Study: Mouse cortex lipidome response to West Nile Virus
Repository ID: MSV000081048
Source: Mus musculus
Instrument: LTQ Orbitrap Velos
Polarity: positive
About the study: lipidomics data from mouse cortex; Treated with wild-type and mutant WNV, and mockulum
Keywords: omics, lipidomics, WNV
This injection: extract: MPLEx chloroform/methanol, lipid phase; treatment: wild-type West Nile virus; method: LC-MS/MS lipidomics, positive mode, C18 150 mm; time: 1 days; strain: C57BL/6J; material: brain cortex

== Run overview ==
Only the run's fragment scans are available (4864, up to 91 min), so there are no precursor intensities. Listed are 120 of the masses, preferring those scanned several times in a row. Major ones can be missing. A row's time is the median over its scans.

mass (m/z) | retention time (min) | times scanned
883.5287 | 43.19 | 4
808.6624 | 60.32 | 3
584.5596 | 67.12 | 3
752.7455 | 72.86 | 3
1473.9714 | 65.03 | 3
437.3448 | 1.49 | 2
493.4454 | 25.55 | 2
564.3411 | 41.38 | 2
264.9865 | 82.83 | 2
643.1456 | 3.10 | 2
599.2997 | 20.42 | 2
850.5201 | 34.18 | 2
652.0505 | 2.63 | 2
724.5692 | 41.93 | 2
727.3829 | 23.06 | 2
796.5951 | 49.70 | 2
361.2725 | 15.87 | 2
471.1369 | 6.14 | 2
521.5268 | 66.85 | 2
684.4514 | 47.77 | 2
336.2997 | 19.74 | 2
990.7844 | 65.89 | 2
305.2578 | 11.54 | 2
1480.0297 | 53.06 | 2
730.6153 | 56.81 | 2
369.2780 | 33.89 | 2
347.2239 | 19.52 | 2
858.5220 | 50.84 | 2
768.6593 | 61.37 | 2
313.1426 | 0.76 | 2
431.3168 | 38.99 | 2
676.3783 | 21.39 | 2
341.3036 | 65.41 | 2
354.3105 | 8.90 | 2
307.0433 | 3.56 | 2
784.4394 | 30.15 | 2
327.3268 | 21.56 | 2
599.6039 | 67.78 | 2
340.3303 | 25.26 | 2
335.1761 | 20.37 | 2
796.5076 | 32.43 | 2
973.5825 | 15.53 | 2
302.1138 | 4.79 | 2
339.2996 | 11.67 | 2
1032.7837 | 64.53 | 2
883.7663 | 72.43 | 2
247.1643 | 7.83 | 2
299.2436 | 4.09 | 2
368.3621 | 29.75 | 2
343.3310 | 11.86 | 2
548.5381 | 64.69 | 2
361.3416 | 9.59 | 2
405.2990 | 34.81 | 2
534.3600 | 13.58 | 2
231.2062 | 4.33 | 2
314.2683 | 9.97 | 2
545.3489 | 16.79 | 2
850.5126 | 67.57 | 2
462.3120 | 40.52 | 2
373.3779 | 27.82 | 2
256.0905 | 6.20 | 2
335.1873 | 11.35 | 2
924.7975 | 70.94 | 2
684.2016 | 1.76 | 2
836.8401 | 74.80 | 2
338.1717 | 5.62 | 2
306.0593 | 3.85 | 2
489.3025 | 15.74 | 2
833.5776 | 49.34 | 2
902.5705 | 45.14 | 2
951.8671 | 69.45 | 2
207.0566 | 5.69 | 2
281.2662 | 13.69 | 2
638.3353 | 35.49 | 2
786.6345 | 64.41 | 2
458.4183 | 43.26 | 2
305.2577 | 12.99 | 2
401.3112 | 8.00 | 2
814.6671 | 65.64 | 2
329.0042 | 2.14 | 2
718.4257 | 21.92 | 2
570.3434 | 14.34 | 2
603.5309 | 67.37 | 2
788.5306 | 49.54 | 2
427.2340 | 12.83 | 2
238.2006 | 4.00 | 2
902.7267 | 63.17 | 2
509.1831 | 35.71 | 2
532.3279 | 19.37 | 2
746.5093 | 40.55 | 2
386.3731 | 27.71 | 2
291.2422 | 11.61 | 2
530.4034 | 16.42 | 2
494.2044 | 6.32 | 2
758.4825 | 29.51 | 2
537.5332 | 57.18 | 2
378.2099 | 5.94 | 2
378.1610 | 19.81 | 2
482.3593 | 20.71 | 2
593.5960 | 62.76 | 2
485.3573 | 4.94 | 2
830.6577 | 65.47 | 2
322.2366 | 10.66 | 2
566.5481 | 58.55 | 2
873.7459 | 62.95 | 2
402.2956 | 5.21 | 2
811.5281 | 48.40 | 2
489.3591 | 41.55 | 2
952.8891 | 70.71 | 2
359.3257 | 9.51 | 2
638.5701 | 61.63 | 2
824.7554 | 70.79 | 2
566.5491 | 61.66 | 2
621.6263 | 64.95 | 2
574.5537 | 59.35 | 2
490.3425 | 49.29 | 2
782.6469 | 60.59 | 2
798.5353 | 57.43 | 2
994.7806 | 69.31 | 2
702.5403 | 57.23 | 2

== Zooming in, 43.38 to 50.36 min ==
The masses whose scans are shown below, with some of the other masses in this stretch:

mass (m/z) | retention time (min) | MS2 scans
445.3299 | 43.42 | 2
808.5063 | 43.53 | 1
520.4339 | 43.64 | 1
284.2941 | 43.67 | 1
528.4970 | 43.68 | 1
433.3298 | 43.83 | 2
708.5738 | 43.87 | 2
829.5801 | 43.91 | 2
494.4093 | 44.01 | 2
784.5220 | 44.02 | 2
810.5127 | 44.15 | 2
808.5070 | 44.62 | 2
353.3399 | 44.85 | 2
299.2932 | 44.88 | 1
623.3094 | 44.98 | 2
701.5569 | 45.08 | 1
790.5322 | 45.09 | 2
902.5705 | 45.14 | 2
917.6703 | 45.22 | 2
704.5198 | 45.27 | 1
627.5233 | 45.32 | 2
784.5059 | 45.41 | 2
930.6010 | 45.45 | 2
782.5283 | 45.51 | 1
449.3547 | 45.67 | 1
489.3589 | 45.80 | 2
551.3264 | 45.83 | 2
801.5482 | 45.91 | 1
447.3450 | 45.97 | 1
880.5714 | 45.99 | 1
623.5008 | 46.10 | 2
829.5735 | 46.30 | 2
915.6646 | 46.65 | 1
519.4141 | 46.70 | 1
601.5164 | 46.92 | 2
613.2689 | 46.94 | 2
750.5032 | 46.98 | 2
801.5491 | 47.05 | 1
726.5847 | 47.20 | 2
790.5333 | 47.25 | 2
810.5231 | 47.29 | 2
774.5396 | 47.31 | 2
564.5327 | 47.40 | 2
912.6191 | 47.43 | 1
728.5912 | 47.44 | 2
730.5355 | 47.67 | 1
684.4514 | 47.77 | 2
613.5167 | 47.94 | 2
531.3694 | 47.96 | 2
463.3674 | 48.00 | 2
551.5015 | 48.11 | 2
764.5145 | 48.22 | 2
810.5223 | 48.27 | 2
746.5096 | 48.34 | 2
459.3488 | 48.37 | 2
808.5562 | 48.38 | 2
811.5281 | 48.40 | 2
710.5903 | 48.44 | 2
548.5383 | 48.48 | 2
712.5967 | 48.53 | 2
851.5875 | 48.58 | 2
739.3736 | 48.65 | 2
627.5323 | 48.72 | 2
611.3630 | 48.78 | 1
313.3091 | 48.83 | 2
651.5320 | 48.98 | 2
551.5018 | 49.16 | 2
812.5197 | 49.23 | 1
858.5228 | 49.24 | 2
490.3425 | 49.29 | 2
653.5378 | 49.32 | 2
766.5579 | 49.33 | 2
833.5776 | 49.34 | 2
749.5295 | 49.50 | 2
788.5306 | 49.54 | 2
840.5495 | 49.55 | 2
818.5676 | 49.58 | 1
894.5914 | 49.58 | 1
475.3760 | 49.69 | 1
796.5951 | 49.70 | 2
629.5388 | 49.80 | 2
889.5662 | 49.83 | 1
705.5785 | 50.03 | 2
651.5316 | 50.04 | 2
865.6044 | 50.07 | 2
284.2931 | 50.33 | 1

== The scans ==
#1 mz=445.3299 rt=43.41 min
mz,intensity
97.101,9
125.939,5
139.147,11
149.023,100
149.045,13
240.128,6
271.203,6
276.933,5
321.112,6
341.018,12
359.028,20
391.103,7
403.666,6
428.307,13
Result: Small ions: 139.147 C10H19+, 97.101 C7H13+.

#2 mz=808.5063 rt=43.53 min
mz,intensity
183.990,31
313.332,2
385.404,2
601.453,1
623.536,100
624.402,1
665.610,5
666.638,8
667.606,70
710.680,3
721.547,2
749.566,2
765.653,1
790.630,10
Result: Ion formula probably C44H75NO10P+. A better scan would help confirm this.

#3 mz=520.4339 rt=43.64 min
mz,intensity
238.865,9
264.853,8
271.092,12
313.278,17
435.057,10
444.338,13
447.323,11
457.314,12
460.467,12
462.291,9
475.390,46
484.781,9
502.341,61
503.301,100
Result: Ion formula probably C32H58NO4+. A better scan would help confirm this. Some main peaks are unassigned, so the spectrum may be mixed.

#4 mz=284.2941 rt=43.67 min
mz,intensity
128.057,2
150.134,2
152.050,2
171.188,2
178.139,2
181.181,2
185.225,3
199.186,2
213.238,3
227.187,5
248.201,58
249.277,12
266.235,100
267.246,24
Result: Ion formula probably C18H38NO+. A better scan would help confirm this. Some main peaks are unassigned, so the spectrum may be mixed.

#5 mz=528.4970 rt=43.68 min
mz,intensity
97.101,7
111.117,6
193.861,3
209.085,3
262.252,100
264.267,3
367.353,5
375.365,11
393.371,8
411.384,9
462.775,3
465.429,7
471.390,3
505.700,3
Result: The ion is C32H66NO4+. A better scan would help confirm this.
Fragment ions:
97.101: C7H13+
111.117: C8H15+
262.252: C18H32N+
411.384: C26H51O3+
465.429: C30H57O3+

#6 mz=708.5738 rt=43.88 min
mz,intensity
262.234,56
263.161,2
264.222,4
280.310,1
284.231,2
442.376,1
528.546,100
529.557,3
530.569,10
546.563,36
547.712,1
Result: The ion is C42H78NO7+. A better scan would help confirm this.

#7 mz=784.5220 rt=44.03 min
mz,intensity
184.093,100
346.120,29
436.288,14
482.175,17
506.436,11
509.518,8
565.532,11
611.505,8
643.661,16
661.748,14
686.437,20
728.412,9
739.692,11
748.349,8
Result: Ion C48H70N3O6+, likely [M+H]+ of C48H69N3O6; structure open. Another ion of the same compound would help confirm this.
Fragment ions:
184.093: C4H14N3O5+
346.120: C22H18O4+•
436.288: C31H36N2+•
506.436: C35H56NO+

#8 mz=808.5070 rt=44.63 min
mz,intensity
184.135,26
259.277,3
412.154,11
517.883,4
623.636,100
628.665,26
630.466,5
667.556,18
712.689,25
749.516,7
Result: Ion formula probably C44H75NO10P+. A better scan would help confirm this. Some main peaks are unassigned, so the spectrum may be mixed.

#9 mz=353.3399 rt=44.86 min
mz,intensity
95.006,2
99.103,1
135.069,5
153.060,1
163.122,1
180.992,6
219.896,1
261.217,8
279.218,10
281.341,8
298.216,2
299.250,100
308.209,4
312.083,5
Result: Ion formula probably C23H45O2+. A better scan would help confirm this. Some main peaks are unassigned, so the spectrum may be mixed.

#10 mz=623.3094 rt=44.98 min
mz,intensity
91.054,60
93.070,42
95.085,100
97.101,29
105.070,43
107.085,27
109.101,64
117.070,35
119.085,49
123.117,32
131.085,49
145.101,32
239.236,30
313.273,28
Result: Small ions: 145.101 C11H13+, 131.085 C10H11+, 123.117 C9H15+, 119.085 C9H11+, 117.070 C9H9+, 109.101 C8H13+, 107.085 C8H11+, 105.070 C8H9+, 97.101 C7H13+, 95.085 C7H11+, 93.070 C7H9+, 91.054 C7H7+. Candidate ion formulas, none certain: C25H51O17+ 0.47.

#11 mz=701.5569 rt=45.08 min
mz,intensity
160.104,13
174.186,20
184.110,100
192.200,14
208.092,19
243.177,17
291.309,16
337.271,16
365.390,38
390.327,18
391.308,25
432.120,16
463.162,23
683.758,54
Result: A weak lead: SM 34:2;O2, C39H77N2O6P, [M+H]+.

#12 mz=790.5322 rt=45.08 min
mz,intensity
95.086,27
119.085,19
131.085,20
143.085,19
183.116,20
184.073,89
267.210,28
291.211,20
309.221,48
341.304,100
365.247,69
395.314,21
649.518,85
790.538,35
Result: Ion formula probably C45H77NO8P+.
Fragment ions:
95.086: C7H11+
119.085: C9H11+
131.085: C10H11+
143.085: C11H11+
183.116: C14H15+
184.073: C5H15NO4P+
267.210: C20H27+
291.211: C22H27+
309.221: C22H29O+
341.304: C21H41O3+
365.247: C25H33O2+
395.314: C24H43O4+
649.518: C43H69O4+
790.538: C45H77NO8P+ (precursor)

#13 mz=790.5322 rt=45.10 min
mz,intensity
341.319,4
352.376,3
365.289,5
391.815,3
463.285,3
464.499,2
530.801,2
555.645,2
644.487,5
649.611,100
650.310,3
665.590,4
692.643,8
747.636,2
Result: Ion formula probably C45H77NO8P+. A better scan would help confirm this. Some main peaks are unassigned, so the spectrum may be mixed.

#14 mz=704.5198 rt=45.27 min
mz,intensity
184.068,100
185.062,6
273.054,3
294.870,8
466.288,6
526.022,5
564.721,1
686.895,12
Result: The ion is C38H75NO8P+. Some main peaks are unassigned, so the spectrum may be mixed.

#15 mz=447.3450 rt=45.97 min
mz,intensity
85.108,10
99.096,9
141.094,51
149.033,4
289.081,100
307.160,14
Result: Ion formula probably C28H47O4+. Some main peaks are unassigned, so the spectrum may be mixed.

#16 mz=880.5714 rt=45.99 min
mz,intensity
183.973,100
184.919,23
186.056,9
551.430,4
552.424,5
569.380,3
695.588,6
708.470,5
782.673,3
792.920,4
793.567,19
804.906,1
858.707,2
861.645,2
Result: Ion formula probably C52H81NO8P+. The selected precursor is its M+2 isotope peak.

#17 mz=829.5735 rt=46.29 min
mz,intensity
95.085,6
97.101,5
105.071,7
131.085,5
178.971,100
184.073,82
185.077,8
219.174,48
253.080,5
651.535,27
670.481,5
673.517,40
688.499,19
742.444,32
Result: Small ions: 131.085 C10H11+, 97.101 C7H13+, 95.085 C7H11+.

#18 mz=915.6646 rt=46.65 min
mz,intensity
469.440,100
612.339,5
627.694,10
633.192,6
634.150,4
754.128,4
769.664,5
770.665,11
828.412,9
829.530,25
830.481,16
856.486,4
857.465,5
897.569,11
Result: Ion formula probably C56H92NaO8+.
Fragment ions:
469.440: C33H57O+

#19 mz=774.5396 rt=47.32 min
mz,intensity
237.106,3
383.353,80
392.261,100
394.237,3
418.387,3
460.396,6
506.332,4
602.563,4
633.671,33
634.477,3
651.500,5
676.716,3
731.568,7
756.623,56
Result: The ion is C45H77NO7P+. A better scan would help confirm this.
Fragment ions:
383.353: C27H45N+•

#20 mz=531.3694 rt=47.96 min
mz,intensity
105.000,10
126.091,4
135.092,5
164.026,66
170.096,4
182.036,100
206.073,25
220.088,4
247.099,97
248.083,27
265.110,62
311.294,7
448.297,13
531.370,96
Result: Candidate ion formulas, none certain: C31H52N2O3P+ 0.52; C32H52ClN2O2+ 0.12. Top candidate: [M+H]+ of C31H51N2O3P. Under C31H52N2O3P+: peaks explained: 448.297 C26H43NO3P+, 170.096 C12H12N+, 135.092 C8H11N2+.

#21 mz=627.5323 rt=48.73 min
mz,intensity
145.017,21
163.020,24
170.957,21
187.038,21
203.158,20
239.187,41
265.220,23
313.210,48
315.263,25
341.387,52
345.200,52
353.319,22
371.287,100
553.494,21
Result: Ion formula probably C41H71O4+.

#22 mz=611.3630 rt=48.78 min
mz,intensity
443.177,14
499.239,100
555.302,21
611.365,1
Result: Ion formula probably C40H52O3P+.
Possible structures for C40H51O3P [M+H]+ (probability):
CC(C)(C)c1ccc(OP(Oc2ccc(-c3ccccc3)cc2)Oc2ccc(C(C)(C)C)cc2C(C)(C)C)c(C(C)(C)C)c1 (in silico), p=0.10
none of these, p=0.90
Fragment ions:
443.177: C28H28O3P+
499.239: C32H36O3P+
555.302: C36H44O3P+
611.365: C40H52O3P+ (precursor)

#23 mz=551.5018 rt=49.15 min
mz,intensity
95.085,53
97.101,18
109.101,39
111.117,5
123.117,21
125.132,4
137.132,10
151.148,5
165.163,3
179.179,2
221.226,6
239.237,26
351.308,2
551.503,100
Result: The ion is C35H67O4+.
Fragment ions:
95.085: C7H11+
97.101: C7H13+
109.101: C8H13+
111.117: C8H15+
123.117: C9H15+
125.132: C9H17+
137.132: C10H17+
151.148: C11H19+
165.163: C12H21+
221.226: C16H29+
239.237: C16H31O+
551.503: C35H67O4+ (precursor)

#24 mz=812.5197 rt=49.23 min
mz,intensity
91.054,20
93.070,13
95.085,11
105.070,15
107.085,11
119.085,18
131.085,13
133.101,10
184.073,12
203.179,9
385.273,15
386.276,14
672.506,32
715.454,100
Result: The ion is C47H75NO8P+.

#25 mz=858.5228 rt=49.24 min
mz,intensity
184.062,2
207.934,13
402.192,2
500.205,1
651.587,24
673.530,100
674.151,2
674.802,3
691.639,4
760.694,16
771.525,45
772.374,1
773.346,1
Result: Ion C46H78NNaO10P+, likely [M+Na]+ of C46H78NO10P; structure open. A better scan would help confirm this.

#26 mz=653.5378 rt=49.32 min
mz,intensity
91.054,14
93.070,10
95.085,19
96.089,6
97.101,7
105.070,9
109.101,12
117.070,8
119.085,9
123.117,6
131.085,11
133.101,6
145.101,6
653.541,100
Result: Small ions: 145.101 C11H13+, 133.101 C10H13+, 131.085 C10H11+, 123.117 C9H15+, 119.085 C9H11+, 117.070 C9H9+, 109.101 C8H13+, 105.070 C8H9+, 97.101 C7H13+, 95.085 C7H11+, 93.070 C7H9+, 91.054 C7H7+.

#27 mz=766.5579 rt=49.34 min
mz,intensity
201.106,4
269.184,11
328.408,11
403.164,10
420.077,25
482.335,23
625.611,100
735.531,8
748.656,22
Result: Ion formula probably C40H81NO10P+.

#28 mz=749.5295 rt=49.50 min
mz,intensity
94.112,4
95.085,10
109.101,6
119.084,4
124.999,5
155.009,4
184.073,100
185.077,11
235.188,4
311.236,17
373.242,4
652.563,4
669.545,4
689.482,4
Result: Small ions: 109.101 C8H13+, 95.085 C7H11+.

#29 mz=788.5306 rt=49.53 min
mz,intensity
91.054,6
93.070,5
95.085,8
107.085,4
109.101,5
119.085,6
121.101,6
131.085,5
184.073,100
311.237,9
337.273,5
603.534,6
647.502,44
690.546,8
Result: Small ions: 131.085 C10H11+, 121.101 C9H13+, 119.085 C9H11+, 95.085 C7H11+, 93.070 C7H9+, 91.054 C7H7+.

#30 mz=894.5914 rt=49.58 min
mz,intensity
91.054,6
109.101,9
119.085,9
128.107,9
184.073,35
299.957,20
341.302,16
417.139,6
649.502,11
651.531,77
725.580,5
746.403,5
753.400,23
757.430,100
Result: Small ions: 128.107 C7H14NO+, 119.085 C9H11+, 109.101 C8H13+, 91.054 C7H7+.

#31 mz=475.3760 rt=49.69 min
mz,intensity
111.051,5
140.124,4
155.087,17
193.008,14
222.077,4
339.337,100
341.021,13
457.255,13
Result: Ion formula probably C30H51O4+. A better scan would help confirm this. Some main peaks are unassigned, so the spectrum may be mixed.

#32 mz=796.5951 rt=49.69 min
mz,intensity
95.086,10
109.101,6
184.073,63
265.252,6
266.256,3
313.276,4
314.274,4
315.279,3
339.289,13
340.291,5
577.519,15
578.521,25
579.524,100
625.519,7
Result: Small ions: 109.101 C8H13+, 95.086 C7H11+.

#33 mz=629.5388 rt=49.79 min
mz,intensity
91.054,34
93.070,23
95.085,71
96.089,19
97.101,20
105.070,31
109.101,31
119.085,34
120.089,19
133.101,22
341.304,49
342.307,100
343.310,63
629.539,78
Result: Small ions: 133.101 C10H13+, 119.085 C9H11+, 109.101 C8H13+, 105.070 C8H9+, 97.101 C7H13+, 95.085 C7H11+, 93.070 C7H9+, 91.054 C7H7+.

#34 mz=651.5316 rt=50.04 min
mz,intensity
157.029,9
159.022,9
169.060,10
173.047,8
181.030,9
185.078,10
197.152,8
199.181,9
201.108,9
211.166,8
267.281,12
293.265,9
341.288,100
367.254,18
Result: The ion is C43H71O4+. A better scan would help confirm this. Some main peaks are unassigned, so the spectrum may be mixed.

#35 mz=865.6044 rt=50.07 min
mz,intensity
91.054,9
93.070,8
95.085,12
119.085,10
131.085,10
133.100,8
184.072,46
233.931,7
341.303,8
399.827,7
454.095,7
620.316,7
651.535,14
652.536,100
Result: Ion formula probably C48H86N2O9P+.

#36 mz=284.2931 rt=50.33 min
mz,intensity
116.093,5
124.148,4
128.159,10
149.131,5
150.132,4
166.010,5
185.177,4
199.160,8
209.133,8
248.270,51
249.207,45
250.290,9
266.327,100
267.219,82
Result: Ion formula probably C18H38NO+. A better scan would help confirm this.

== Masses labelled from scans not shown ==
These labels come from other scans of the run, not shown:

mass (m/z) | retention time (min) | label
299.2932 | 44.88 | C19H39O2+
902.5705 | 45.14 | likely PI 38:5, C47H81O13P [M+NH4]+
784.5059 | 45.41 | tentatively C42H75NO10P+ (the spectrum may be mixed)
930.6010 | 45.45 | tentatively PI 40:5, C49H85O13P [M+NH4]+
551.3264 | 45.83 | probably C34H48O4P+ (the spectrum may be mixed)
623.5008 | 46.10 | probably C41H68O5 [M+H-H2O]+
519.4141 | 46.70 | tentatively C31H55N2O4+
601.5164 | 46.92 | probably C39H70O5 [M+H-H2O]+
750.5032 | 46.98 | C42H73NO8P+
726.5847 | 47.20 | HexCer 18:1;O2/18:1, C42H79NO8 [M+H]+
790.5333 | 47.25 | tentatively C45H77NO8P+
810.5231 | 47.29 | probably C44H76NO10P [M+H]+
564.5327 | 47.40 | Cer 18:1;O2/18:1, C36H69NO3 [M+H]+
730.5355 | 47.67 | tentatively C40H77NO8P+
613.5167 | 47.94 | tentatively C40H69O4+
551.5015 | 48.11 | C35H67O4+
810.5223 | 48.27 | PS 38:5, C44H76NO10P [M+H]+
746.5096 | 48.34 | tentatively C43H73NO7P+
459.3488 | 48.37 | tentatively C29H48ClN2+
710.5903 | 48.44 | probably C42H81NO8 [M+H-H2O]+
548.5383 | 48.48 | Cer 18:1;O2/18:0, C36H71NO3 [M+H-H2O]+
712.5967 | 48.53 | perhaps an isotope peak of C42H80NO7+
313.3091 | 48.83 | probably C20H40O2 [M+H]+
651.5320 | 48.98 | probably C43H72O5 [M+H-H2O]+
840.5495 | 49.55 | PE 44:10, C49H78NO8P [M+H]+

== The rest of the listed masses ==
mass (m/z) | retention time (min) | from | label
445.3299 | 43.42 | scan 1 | unknown
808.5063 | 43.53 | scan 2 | tentatively C44H75NO10P+
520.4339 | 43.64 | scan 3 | tentatively C32H58NO4+ (the spectrum may be mixed)
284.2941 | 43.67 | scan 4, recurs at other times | tentatively C18H38NO+ (the spectrum may be mixed) (perhaps background, or a peak's tail)
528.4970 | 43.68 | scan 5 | probably C32H66NO4+
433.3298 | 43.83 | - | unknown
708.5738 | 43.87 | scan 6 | probably C42H78NO7+
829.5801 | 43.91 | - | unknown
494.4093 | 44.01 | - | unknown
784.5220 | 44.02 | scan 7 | probably C48H69N3O6 [M+H]+
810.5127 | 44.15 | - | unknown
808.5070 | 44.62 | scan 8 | tentatively C44H75NO10P+ (the spectrum may be mixed)
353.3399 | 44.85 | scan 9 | tentatively C23H45O2+ (the spectrum may be mixed)
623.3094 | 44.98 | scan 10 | unknown
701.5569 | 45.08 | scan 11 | tentatively SM 34:2;O2, C39H77N2O6P [M+H]+
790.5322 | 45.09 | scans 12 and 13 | tentatively C45H77NO8P+
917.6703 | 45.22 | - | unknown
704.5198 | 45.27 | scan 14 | probably C38H75NO8P+ (the spectrum may be mixed)
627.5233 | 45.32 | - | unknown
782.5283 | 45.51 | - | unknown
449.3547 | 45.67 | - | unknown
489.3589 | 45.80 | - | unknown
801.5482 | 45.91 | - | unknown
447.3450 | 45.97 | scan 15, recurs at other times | tentatively C28H47O4+ (the spectrum may be mixed) (perhaps background, or a peak's tail)
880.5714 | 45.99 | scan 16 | perhaps an isotope peak of C52H81NO8P+
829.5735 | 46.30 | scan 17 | unknown
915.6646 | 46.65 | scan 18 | tentatively C56H92NaO8+
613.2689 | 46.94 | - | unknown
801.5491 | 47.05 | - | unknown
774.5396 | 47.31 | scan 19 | probably C45H77NO7P+
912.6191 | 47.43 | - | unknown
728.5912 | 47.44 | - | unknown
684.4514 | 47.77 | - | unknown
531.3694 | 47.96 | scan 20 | unknown
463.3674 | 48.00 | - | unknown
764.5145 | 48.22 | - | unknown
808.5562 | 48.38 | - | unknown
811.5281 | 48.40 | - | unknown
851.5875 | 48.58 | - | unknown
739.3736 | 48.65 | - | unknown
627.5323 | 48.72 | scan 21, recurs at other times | tentatively C41H71O4+ (perhaps background, or a peak's tail)
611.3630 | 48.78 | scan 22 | tentatively C40H52O3P+
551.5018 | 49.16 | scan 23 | C35H67O4+
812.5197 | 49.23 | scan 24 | probably C47H75NO8P+
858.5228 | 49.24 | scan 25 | probably C46H78NO10P [M+Na]+
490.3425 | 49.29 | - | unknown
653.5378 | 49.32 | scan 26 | unknown
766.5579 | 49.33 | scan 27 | tentatively C40H81NO10P+
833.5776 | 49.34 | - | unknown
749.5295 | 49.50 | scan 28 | unknown
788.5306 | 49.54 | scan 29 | unknown
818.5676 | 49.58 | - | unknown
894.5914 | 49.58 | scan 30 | unknown
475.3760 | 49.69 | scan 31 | tentatively C30H51O4+ (the spectrum may be mixed)
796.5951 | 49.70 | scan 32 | unknown
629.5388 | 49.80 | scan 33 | unknown
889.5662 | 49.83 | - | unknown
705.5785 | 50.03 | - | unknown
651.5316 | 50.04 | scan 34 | probably C43H71O4+ (the spectrum may be mixed)
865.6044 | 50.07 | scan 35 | tentatively C48H86N2O9P+
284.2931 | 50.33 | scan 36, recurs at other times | tentatively C18H38NO+ (perhaps background, or a peak's tail)